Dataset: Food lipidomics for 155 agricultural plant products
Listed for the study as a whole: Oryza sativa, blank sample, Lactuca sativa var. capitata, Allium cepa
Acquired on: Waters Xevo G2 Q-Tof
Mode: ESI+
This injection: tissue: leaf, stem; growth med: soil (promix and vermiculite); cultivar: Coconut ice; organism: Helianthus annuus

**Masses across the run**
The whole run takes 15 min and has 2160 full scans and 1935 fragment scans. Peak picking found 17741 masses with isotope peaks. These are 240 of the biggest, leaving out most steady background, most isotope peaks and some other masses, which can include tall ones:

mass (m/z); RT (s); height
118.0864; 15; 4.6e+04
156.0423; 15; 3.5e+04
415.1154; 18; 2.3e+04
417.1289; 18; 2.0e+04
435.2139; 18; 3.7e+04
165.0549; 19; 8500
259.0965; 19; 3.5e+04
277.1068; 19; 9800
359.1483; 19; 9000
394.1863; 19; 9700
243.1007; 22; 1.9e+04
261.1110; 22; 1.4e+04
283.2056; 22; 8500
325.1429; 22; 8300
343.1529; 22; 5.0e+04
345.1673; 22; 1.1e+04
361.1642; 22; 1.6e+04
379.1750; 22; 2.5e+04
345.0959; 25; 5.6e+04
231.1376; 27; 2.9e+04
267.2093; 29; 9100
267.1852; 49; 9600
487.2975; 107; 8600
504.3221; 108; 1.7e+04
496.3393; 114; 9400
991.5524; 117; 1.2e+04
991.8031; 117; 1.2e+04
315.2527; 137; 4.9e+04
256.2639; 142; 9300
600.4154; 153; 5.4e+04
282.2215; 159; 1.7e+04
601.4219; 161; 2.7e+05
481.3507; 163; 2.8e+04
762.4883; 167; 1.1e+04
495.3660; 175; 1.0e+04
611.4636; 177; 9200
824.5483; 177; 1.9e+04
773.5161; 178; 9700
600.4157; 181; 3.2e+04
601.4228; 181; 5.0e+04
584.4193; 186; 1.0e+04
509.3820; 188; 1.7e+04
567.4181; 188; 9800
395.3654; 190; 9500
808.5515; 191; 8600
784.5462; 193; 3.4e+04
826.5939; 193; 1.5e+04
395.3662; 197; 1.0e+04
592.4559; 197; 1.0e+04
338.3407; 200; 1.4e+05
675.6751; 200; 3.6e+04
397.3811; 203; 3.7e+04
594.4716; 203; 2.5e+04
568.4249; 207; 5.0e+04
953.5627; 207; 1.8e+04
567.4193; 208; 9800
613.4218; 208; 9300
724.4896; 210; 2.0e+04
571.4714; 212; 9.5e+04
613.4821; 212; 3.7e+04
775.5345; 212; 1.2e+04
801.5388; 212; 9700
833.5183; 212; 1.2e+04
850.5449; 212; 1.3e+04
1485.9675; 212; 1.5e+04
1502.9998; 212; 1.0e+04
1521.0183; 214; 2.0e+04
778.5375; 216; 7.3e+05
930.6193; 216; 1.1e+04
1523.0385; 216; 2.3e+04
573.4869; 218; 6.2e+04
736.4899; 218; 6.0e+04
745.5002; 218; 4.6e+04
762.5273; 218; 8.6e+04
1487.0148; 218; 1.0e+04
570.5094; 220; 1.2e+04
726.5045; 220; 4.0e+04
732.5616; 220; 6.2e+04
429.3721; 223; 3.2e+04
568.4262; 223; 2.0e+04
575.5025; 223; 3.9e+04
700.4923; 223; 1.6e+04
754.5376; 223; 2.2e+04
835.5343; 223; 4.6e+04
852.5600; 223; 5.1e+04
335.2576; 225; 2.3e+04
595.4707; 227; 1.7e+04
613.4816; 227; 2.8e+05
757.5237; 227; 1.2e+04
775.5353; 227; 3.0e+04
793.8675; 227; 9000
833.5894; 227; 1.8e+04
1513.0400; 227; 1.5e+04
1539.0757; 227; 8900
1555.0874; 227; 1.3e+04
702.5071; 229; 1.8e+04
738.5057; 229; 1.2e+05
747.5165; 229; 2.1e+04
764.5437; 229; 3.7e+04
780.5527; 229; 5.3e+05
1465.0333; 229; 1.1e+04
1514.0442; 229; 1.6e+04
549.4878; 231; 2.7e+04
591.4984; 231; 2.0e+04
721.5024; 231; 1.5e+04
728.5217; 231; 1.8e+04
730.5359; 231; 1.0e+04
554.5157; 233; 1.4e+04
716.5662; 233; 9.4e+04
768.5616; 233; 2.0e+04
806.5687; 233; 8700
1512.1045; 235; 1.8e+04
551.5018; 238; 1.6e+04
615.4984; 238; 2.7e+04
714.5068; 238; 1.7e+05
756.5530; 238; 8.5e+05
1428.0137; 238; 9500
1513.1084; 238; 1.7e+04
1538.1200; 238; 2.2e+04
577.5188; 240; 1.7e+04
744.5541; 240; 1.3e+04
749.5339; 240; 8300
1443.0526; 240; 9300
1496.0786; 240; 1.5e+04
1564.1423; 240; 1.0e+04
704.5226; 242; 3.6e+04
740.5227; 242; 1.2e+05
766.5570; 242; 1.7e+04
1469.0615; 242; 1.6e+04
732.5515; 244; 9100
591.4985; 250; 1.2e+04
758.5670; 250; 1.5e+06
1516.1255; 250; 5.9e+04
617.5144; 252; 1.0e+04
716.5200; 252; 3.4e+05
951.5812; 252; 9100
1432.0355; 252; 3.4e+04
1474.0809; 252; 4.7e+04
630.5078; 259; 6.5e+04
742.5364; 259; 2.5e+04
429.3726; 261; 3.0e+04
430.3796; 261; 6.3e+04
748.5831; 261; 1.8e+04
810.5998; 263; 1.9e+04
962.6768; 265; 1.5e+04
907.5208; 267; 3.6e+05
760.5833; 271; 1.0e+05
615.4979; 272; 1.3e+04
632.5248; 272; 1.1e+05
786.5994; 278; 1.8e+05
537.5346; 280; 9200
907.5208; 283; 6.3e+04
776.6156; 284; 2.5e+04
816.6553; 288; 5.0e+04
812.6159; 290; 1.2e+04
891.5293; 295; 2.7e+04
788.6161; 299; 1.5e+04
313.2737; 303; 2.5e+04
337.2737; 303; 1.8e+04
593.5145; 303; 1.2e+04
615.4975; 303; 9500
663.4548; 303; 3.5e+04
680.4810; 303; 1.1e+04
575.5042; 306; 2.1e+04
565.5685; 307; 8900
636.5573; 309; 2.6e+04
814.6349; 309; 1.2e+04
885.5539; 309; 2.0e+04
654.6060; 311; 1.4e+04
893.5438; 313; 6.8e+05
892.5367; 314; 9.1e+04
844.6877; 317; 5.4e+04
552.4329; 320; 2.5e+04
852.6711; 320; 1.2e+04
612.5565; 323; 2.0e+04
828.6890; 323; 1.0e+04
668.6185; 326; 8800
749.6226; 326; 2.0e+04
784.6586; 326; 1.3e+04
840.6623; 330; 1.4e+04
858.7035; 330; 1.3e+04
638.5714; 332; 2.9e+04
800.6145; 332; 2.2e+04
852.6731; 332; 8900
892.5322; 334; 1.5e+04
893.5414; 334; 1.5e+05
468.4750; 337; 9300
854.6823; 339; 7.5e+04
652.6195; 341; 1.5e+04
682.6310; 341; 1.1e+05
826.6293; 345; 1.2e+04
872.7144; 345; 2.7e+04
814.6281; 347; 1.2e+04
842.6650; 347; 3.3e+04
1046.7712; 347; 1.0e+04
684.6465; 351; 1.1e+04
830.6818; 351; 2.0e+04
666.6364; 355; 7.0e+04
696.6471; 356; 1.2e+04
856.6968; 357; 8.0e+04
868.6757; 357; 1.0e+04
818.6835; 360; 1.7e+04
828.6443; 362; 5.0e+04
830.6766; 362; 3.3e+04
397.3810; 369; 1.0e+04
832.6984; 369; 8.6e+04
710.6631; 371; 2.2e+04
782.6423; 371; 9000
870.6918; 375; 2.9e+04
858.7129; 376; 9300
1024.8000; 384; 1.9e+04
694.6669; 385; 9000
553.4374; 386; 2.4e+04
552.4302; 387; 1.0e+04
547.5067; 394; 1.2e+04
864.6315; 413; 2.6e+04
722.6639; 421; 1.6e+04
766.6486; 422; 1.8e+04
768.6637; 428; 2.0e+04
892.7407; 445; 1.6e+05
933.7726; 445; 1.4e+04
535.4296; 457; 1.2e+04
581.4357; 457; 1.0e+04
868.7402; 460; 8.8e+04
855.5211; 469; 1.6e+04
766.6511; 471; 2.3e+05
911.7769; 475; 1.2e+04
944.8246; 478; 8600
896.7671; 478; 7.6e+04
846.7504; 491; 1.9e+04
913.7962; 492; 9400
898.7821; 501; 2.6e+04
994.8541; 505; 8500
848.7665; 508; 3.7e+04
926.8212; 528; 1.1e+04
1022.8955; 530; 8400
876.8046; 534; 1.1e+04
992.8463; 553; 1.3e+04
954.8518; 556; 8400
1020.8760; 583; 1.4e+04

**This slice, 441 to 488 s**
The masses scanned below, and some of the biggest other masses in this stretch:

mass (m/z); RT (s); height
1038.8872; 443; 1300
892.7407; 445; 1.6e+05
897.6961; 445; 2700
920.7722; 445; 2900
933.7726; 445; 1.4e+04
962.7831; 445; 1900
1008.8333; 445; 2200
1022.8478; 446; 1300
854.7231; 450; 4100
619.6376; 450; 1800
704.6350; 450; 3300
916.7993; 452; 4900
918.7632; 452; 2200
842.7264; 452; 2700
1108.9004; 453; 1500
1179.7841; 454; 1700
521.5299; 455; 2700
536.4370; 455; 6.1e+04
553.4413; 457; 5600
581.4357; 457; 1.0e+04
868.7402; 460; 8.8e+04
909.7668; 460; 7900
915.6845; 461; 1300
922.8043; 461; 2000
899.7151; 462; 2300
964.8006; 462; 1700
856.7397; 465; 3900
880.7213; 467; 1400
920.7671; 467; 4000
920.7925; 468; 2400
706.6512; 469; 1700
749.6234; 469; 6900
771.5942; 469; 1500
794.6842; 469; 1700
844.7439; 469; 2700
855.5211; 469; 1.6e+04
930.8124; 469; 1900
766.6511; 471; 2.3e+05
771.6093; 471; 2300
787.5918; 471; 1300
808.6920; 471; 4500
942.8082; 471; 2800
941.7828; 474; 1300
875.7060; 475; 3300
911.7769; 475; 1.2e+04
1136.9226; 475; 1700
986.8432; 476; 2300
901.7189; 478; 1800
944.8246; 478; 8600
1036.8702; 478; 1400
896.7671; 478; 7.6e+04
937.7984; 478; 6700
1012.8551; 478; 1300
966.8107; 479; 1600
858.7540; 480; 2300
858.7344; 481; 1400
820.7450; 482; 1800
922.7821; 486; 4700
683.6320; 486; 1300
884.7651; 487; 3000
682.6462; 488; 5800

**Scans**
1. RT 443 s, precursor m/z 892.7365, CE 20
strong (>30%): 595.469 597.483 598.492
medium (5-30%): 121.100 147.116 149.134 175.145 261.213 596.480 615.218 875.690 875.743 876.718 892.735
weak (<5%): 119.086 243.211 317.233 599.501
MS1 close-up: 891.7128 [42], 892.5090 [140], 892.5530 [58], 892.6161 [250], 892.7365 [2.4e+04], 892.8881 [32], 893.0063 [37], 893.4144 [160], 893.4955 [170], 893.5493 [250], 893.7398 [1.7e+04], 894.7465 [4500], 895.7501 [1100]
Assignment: Level 3: TG 54:8 | C57H94O6 | [M+NH4]+.
Annotated peaks:
  892.735: C57H98NO6+ precursor
  599.501: C39H67O4+
  597.483: C39H65O4+
  595.469: C39H63O4+
  317.233: C17H33O5+
  243.211: C18H27+
  149.134: C11H17+
  147.116: C11H15+
  121.100: C9H13+

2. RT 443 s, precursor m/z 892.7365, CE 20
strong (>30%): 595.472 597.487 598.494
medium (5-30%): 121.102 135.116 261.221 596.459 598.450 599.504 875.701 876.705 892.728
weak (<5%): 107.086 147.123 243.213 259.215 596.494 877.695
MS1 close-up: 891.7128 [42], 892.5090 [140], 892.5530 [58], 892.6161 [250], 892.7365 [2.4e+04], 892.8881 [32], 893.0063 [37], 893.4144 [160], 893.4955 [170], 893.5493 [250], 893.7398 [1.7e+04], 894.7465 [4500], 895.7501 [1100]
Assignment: [M+NH4]+ of TG 54:8, C57H94O6 (rule-based lipid annotation).
Annotated peaks:
  876.705: C56H94NO6+ (CH4 lost)
  599.504: C39H67O4+
  598.450: C37H60NO5+
  597.487: C39H65O4+
  596.494: C35H66NO6+
  595.472: C39H63O4+
  261.221: C18H29O+
  243.213: C18H27+
  135.116: C10H15+
  121.102: C9H13+
  107.086: C8H11+

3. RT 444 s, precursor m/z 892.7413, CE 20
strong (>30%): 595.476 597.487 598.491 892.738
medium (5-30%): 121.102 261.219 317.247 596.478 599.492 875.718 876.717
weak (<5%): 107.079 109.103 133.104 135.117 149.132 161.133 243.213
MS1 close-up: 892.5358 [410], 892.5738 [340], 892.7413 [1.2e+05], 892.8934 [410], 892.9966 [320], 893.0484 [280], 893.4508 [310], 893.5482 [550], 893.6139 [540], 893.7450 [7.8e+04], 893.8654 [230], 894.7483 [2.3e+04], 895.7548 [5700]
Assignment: Lipid: TG 54:8 (C57H94O6, [M+NH4]+).
Annotated peaks:
  892.738: C57H98NO6+ precursor
  875.718: C57H95O6+ (NH3 lost)
  597.487: C39H65O4+
  595.476: C39H63O4+
  317.247: C21H33O2+
  261.219: C18H29O+
  243.213: C18H27+
  161.133: C12H17+
  135.117: C10H15+
  121.102: C9H13+

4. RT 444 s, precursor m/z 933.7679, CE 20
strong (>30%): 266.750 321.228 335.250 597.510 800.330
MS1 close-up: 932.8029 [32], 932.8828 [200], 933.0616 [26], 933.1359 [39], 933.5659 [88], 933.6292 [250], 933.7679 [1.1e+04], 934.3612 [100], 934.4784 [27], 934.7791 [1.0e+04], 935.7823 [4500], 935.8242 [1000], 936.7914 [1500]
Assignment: Tentative composition C59H101N2O6+. Another ion of the same compound would help confirm this. Estimated probability 0.81.
Annotated peaks:
  335.250: C23H31N2+
  321.228: C16H33O6+

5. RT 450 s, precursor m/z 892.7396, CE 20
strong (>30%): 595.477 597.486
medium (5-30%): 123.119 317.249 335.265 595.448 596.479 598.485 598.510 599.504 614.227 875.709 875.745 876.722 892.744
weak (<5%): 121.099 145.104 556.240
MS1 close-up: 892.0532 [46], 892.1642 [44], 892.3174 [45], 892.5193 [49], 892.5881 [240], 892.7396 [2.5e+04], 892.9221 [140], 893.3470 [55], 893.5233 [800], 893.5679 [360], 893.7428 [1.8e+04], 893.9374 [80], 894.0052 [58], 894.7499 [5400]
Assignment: Level 3: TG 54:8 | C57H94O6 | [M+NH4]+.
Annotated peaks:
  892.744: C57H98NO6+ precursor
  875.709: C57H95O6+ (NH3 lost)
  599.504: C39H67O4+
  598.485: C38H64NO4+
  597.486: C39H65O4+
  595.477: C39H63O4+
  317.249: C21H33O2+

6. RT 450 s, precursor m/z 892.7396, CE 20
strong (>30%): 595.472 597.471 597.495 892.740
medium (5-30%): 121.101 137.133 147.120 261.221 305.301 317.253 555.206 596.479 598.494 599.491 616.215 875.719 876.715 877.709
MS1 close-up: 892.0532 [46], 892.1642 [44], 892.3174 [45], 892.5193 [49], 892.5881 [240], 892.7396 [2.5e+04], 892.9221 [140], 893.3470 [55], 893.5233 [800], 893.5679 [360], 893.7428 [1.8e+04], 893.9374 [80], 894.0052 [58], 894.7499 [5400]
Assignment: Composition C57H98NO6+; not identified further. Estimated probability 0.96.
Annotated peaks:
  892.740: C57H98NO6+ precursor
  876.715: C56H94NO6+ (CH4 lost)
  875.719: C57H95O6+ (NH3 lost)
  595.472: C39H63O4+
  261.221: C18H29O+
  137.133: C10H17+
  121.101: C9H13+

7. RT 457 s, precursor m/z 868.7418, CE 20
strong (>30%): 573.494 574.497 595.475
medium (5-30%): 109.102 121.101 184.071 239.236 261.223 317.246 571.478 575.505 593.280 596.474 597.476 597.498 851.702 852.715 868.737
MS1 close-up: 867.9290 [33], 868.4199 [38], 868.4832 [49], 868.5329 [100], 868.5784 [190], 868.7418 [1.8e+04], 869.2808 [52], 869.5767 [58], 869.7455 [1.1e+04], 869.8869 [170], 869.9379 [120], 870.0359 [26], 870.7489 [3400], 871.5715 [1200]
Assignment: Composition C55H98NO6+; not identified further. Estimated probability 1.00.
Annotated peaks:
  868.737: C55H98NO6+ precursor
  852.715: C54H94NO6+ (CH4 lost)
  596.474: C38H62NO4+
  595.475: C39H63O4+
  575.505: C37H67O4+
  573.494: C37H65O4+
  571.478: C37H63O4+
  317.246: C21H33O2+
  261.223: C18H29O+
  239.236: C16H31O+
  121.101: C9H13+
  109.102: C8H13+

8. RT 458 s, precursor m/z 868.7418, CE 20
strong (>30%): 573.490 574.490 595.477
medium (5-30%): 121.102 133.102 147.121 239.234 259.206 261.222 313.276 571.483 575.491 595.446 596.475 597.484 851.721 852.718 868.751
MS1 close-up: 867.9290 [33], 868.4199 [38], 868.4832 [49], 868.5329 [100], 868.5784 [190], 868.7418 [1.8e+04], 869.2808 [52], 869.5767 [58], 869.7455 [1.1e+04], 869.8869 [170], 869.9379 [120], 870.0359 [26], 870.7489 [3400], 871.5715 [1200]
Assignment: Composition C55H98NO6+; not identified further. Estimated probability 1.00.
Annotated peaks:
  851.721: C55H95O6+ (NH3 lost)
  595.477: C39H63O4+
  574.490: C36H64NO4+
  573.490: C37H65O4+
  313.276: C19H37O3+
  261.222: C18H29O+
  259.206: C18H27O+
  239.234: C16H31O+
  133.102: C10H13+
  121.102: C9H13+

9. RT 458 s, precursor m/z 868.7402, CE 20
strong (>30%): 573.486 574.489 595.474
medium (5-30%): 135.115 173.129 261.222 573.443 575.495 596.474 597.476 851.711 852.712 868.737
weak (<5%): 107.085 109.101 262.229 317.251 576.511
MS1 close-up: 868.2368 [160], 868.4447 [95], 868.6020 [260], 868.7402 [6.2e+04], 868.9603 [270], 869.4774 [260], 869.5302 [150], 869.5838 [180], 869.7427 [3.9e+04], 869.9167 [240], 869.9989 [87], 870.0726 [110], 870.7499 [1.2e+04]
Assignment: Composition C55H98NO6+; not identified further. Estimated probability 1.00.
Annotated peaks:
  868.737: C55H98NO6+ precursor
  851.711: C55H95O6+ (NH3 lost)
  596.474: C38H62NO4+
  595.474: C39H63O4+
  573.486: C37H65O4+
  317.251: C21H33O2+
  261.222: C18H29O+
  135.115: C10H15+
  109.101: C8H13+

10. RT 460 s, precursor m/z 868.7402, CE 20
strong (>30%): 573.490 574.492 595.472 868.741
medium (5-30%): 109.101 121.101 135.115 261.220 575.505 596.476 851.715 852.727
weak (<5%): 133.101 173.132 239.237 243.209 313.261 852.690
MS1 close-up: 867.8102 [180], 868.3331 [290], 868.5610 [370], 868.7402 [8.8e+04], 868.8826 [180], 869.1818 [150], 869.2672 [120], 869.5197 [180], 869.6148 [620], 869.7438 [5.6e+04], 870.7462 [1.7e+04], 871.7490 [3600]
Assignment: triacylglycerol; TG 52:6; C55H94O6; [M+NH4]+.
Annotated peaks:
  868.741: C55H98NO6+ precursor
  851.715: C55H95O6+ (NH3 lost)
  595.472: C39H63O4+
  575.505: C37H67O4+
  573.490: C37H65O4+
  261.220: C18H29O+
  173.132: C13H17+
  133.101: C10H13+
  121.101: C9H13+
  109.101: C8H13+

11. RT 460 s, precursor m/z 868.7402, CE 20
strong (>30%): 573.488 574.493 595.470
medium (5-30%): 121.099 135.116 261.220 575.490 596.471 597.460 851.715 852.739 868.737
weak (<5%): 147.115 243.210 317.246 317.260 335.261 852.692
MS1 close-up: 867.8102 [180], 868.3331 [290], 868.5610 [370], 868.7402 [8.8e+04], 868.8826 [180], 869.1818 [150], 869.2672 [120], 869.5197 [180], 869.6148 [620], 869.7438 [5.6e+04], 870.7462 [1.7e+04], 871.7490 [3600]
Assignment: Composition C55H98NO6+; not identified further. Estimated probability 1.00.
Annotated peaks:
  868.737: C55H98NO6+ precursor
  851.715: C55H95O6+ (NH3 lost)
  595.470: C39H63O4+
  573.488: C37H65O4+
  317.246: C21H33O2+
  261.220: C18H29O+
  147.115: C11H15+
  135.116: C10H15+

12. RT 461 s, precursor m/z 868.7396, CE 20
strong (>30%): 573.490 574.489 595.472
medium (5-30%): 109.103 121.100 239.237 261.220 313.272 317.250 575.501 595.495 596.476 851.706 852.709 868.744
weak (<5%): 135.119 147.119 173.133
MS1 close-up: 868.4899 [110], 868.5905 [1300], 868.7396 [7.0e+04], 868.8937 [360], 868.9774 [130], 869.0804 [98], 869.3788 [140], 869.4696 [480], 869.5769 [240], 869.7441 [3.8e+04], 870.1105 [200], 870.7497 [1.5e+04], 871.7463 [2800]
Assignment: Composition C55H98NO6+; not identified further. Estimated probability 1.00. Likely class: Glycerolipids.
Annotated peaks:
  868.744: C55H98NO6+ precursor
  852.709: C54H94NO6+ (CH4 lost)
  851.706: C55H95O6+ (NH3 lost)
  595.495: C36H67O6+
  595.472: C39H63O4+
  575.501: C37H67O4+
  574.489: C36H64NO4+
  573.490: C37H65O4+
  317.250: C21H33O2+
  313.272: C19H37O3+
  261.220: C18H29O+
  239.237: C16H31O+
  173.133: C13H17+
  121.100: C9H13+
  109.103: C8H13+

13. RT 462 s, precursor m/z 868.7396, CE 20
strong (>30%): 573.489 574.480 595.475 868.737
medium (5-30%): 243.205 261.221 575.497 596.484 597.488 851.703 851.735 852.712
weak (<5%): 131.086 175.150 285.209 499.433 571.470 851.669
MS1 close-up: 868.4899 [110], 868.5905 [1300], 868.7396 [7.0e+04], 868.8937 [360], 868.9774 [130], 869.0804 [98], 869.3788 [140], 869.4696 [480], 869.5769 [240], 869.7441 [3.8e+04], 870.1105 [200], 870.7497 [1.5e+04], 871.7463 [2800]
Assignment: Composition C55H98NO6+; not identified further. Estimated probability 1.00.
Annotated peaks:
  868.737: C55H98NO6+ precursor
  852.712: C54H94NO6+ (CH4 lost)
  596.484: C35H66NO6+
  595.475: C39H63O4+
  574.480: C36H64NO4+
  573.489: C37H65O4+
  499.433: C30H59O5+
  261.221: C18H29O+

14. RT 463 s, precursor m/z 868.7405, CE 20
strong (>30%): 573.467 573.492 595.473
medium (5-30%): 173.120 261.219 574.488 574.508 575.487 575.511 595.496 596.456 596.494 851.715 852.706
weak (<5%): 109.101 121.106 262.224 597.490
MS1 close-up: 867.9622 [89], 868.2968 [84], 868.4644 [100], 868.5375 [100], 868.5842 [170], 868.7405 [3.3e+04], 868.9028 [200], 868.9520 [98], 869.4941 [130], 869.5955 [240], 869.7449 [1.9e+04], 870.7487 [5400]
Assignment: Composition C55H98NO6+; not identified further. Estimated probability 0.98.
Annotated peaks:
  852.706: C54H94NO6+ (CH4 lost)
  851.715: C55H95O6+ (NH3 lost)
  597.490: C39H65O4+
  596.494: C35H66NO6+
  595.496: C36H67O6+
  595.473: C39H63O4+
  574.508: C33H68NO6+
  574.488: C36H64NO4+
  573.492: C37H65O4+
  261.219: C18H29O+
  109.101: C8H13+

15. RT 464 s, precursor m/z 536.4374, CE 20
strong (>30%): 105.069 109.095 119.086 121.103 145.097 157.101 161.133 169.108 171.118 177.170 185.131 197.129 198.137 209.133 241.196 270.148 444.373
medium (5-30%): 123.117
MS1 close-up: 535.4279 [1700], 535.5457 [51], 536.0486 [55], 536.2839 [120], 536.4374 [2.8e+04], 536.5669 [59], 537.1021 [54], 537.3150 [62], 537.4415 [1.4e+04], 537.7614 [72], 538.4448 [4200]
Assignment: Level 4: C29H54FN7O | [M+H]+.
Annotated peaks:
  198.137: C8H16N5O+
  169.108: C7H13N4O+
  123.117: C9H15+
  121.103: C6H14FO+
  105.069: C8H9+

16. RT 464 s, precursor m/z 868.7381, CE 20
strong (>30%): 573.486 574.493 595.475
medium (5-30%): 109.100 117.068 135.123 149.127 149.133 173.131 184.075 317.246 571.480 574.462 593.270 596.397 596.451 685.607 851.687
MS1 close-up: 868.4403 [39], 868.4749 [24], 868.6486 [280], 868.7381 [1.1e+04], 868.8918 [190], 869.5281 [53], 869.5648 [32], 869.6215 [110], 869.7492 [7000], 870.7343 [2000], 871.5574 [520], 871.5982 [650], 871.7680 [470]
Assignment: Composition C55H98NO6+; not identified further. Estimated probability 0.96.
Annotated peaks:
  685.607: C45H81O4+ (C10H17NO2 lost)
  595.475: C39H63O4+
  573.486: C37H65O4+
  317.246: C21H33O2+
  184.075: C12H10NO+
  173.131: C13H17+
  149.133: C11H17+
  117.068: C9H9+
  109.100: C8H13+

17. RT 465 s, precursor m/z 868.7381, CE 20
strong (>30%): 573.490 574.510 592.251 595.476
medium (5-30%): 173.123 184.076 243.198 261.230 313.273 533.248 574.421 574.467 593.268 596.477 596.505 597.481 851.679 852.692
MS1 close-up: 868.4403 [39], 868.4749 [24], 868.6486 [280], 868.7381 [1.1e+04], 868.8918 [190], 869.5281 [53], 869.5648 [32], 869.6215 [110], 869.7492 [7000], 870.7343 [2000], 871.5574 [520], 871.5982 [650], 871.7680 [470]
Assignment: Level 3: TG 52:6 | C55H94O6 | [M+NH4]+. Sum composition; the individual chains are not resolved.
Annotated peaks:
  596.505: C39H66NO3+
  595.476: C39H63O4+
  573.490: C37H65O4+
  313.273: C19H37O3+

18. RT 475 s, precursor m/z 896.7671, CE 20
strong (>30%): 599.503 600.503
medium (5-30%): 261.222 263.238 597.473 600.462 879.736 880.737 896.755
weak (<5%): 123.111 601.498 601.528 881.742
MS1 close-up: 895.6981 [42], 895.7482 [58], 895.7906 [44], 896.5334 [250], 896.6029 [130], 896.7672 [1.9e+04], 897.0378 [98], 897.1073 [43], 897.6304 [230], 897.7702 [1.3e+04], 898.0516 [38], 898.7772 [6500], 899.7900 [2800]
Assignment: Composition C57H102NO6+; not identified further. Estimated probability 1.00.
Annotated peaks:
  879.736: C57H99O6+ (NH3 lost)
  600.462: C37H62NO5+
  599.503: C39H67O4+
  263.238: C18H31O+
  261.222: C18H29O+

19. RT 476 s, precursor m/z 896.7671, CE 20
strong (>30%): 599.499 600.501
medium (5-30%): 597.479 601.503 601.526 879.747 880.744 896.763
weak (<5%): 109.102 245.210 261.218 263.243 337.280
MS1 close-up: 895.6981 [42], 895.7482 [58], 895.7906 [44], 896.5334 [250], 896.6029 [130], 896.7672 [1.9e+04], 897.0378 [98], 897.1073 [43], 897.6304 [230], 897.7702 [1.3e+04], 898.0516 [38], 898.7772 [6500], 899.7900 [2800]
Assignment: Composition C57H102NO6+; not identified further. Estimated probability 1.00.
Annotated peaks:
  896.763: C57H102NO6+ precursor
  880.744: C56H98NO6+ (CH4 lost)
  879.747: C57H99O6+ (NH3 lost)
  599.499: C39H67O4+
  245.210: C14H29O3+

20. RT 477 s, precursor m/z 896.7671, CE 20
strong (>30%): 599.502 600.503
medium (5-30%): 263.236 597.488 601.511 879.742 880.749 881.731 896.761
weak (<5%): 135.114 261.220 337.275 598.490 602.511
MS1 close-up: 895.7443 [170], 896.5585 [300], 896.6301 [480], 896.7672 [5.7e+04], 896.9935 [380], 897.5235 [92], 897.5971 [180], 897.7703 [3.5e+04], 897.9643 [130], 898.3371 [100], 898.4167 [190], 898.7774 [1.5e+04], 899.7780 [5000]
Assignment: Composition C57H102NO6+; not identified further. Estimated probability 1.00.
Annotated peaks:
  896.761: C57H102NO6+ precursor
  879.742: C57H99O6+ (NH3 lost)
  599.502: C39H67O4+
  597.488: C39H65O4+
  263.236: C18H31O+
  261.220: C18H29O+

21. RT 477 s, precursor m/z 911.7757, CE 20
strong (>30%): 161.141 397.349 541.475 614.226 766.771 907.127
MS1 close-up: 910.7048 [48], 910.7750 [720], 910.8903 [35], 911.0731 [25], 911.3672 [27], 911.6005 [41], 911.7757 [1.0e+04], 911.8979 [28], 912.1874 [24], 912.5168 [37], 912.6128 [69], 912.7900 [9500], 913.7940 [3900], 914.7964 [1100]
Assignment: Composition C57H103N2O6+; not identified further. Another ion of the same compound would help confirm this. Estimated probability 0.97.
Annotated peaks:
  541.475: C35H61N2O2+
  397.349: C28H45O+

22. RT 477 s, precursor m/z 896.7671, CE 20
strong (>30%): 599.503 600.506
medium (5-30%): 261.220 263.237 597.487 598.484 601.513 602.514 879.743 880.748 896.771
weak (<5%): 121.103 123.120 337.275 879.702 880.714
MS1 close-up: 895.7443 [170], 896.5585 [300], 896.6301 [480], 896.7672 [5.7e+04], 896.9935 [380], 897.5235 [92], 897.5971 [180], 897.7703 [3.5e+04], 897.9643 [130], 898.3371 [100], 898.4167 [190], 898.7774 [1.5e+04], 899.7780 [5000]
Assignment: Level 3: TG 54:6 | C57H98O6 | [M+NH4]+.
Annotated peaks:
  896.771: C57H102NO6+ precursor
  880.748: C56H98NO6+ (CH4 lost)
  879.743: C57H99O6+ (NH3 lost)
  601.513: C39H69O4+
  599.503: C39H67O4+
  598.484: C38H64NO4+
  597.487: C39H65O4+
  337.275: C21H37O3+
  263.237: C18H31O+
  261.220: C18H29O+

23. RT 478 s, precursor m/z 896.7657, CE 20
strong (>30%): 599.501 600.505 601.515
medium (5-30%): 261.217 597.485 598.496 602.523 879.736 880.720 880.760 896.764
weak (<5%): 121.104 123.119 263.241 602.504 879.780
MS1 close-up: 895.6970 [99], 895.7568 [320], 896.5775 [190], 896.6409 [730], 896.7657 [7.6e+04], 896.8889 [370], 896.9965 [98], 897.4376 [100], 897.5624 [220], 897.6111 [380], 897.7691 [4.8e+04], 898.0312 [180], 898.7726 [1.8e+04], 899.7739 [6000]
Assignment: Composition C57H102NO6+; not identified further. Estimated probability 1.00.
Annotated peaks:
  896.764: C57H102NO6+ precursor
  879.736: C57H99O6+ (NH3 lost)
  601.515: C39H69O4+
  599.501: C39H67O4+
  597.485: C39H65O4+

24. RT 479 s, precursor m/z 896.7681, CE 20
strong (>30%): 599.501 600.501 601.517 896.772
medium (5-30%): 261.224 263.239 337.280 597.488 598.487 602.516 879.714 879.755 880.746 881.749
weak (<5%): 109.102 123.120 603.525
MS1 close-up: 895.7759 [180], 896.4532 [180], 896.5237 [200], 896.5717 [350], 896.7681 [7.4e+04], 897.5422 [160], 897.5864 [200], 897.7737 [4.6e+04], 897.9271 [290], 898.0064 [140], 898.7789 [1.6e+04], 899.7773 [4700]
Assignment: Composition C57H102NO6+; not identified further. Estimated probability 1.00.
Annotated peaks:
  896.772: C57H102NO6+ precursor
  880.746: C56H98NO6+ (CH4 lost)
  602.516: C38H68NO4+
  601.517: C39H69O4+
  600.501: C38H66NO4+
  599.501: C39H67O4+
  598.487: C38H64NO4+
  597.488: C39H65O4+
  263.239: C18H31O+
  261.224: C18H29O+

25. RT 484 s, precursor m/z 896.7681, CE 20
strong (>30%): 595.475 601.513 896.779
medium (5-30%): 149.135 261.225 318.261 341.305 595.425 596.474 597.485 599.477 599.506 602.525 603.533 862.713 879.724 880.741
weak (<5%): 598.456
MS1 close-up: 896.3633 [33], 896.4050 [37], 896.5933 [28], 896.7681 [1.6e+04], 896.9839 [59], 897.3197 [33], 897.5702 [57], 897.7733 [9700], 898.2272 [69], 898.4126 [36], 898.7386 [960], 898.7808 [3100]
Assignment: [M+NH4]+ of TG 54:6, C57H98O6 (rule-based lipid annotation).
Annotated peaks:
  896.779: C57H102NO6+ precursor
  880.741: C56H98NO6+ (CH4 lost)
  603.533: C39H71O4+
  601.513: C39H69O4+
  599.506: C39H67O4+
  597.485: C39H65O4+
  596.474: C38H62NO4+
  595.475: C39H63O4+
  341.305: C21H41O3+
  318.261: C17H36NO4+

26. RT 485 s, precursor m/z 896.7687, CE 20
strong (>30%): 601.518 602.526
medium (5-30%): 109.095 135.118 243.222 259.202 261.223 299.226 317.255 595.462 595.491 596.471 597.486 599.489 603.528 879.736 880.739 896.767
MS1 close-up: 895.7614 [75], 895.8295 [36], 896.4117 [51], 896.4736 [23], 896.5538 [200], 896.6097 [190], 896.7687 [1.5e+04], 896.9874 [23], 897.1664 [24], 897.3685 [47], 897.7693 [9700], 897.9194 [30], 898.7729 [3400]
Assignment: C57H102NO6+; most likely C57H98O6 as [M+NH4]+. No structure assigned. Estimated probability 0.94.
Annotated peaks:
  896.767: C57H102NO6+ precursor
  879.736: C57H99O6+ (NH3 lost)
  601.518: C39H69O4+
  597.486: C39H65O4+
  596.471: C38H62NO4+
  595.491: C36H67O6+
  261.223: C18H29O+
  135.118: C10H15+

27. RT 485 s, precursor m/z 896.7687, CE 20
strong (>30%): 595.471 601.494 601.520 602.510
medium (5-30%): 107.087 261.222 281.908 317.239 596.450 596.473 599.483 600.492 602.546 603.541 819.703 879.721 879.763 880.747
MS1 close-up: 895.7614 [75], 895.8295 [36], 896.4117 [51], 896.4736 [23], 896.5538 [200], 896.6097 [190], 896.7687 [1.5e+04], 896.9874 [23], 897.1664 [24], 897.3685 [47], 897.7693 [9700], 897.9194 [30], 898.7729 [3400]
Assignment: Composition C57H102NO6+; not identified further. Estimated probability 0.95.
Annotated peaks:
  880.747: C56H98NO6+ (CH4 lost)
  602.546: C39H72NO3+
  602.510: C38H68NO4+
  601.520: C39H69O4+
  600.492: C38H66NO4+
  595.471: C39H63O4+
  261.222: C18H29O+
  107.087: C8H11+

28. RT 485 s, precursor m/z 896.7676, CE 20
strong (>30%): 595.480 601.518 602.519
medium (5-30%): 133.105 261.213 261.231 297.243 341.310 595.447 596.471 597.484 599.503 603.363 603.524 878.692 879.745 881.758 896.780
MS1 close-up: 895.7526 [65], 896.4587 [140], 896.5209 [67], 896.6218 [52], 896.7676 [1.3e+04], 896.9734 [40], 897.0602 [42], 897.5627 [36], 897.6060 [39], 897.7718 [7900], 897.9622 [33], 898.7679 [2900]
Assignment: Composition C57H102NO6+; not identified further. Estimated probability 0.99. Likely class: Glycerolipids.
Annotated peaks:
  896.780: C57H102NO6+ precursor
  879.745: C57H99O6+ (NH3 lost)
  602.519: C38H68NO4+
  601.518: C39H69O4+
  599.503: C39H67O4+
  596.471: C38H62NO4+
  297.243: C18H33O3+

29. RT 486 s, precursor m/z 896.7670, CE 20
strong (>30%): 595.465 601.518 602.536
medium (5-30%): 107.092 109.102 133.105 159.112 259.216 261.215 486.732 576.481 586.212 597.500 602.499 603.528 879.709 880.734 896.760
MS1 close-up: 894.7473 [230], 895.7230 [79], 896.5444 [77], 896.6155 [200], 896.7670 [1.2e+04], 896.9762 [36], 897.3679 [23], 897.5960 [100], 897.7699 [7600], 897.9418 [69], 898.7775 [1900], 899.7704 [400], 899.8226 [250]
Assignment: Composition C57H102NO6+; not identified further. Estimated probability 0.93.
Annotated peaks:
  896.760: C57H102NO6+ precursor
  880.734: C56H98NO6+ (CH4 lost)
  603.528: C39H71O4+
  602.536: C35H72NO6+
  601.518: C39H69O4+
  595.465: C39H63O4+
  109.102: C8H13+

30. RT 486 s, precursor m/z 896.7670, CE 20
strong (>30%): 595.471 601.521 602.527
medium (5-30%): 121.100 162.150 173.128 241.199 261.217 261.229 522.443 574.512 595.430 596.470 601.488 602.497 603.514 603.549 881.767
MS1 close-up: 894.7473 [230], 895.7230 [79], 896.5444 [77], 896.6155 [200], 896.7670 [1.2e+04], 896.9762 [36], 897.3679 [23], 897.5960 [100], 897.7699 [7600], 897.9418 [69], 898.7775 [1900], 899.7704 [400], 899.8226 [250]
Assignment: [M+NH4]+ of TG 54:6, C57H98O6 (rule-based lipid annotation).
Annotated peaks:
  601.521: C39H69O4+
  601.488: C38H65O5+
  596.470: C38H62NO4+
  595.471: C39H63O4+
  162.150: C8H20NO2+
  121.100: C9H13+

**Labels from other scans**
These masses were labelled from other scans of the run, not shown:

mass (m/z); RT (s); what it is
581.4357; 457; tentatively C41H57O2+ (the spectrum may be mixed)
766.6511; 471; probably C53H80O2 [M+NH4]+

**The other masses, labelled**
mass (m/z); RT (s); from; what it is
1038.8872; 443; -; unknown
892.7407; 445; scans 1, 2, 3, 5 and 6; TG 54:8, C57H94O6 [M+NH4]+
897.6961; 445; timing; probably [M+Na]+ of the molecule that gives 892.7407 (TG 54:8)
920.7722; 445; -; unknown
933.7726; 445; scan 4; tentatively C59H101N2O6+
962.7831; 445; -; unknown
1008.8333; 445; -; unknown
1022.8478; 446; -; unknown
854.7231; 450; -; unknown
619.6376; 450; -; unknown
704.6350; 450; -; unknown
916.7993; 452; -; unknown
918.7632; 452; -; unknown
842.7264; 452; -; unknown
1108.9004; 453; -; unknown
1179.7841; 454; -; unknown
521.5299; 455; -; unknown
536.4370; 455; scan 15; probably C29H54FN7O [M+H]+
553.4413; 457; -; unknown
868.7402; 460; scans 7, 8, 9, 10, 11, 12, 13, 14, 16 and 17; TG 52:6, C55H94O6 [M+NH4]+
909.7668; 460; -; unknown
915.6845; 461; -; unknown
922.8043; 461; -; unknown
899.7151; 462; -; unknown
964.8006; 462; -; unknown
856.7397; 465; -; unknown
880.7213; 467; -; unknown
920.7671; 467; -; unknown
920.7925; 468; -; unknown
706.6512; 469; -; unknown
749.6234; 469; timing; probably [M+H]+ of the molecule that gives 766.6511 (C53H80O2)
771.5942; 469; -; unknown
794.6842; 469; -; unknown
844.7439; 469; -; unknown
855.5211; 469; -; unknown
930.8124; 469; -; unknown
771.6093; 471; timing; probably [M+Na]+ of the molecule that gives 766.6511 (C53H80O2)
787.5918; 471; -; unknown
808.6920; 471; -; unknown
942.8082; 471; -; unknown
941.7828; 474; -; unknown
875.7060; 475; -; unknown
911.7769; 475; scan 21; probably C57H103N2O6+
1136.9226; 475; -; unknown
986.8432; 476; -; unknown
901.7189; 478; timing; probably [M+Na]+ of the molecule that gives 896.7671 (TG 54:6)
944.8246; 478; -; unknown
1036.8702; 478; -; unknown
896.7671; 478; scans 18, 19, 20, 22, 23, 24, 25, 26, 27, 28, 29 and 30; TG 54:6, C57H98O6 [M+NH4]+
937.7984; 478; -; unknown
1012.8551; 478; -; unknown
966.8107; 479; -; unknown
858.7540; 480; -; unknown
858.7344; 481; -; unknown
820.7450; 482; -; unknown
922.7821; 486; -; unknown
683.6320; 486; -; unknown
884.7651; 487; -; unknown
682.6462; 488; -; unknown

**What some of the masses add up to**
- At 445 s, 2 masses probably come from one molecule, TG 54:8 (C57H94O6): 892.7407 [M+NH4]+ and 897.6961 [M+Na]+.
- At 471 s, 3 masses probably come from one molecule, C53H80O2: 766.6511 [M+NH4]+, 749.6234 [M+H]+ and 771.6093 [M+Na]+.
- At 478 s, 2 masses probably come from one molecule, TG 54:6 (C57H98O6): 896.7671 [M+NH4]+ and 901.7189 [M+Na]+.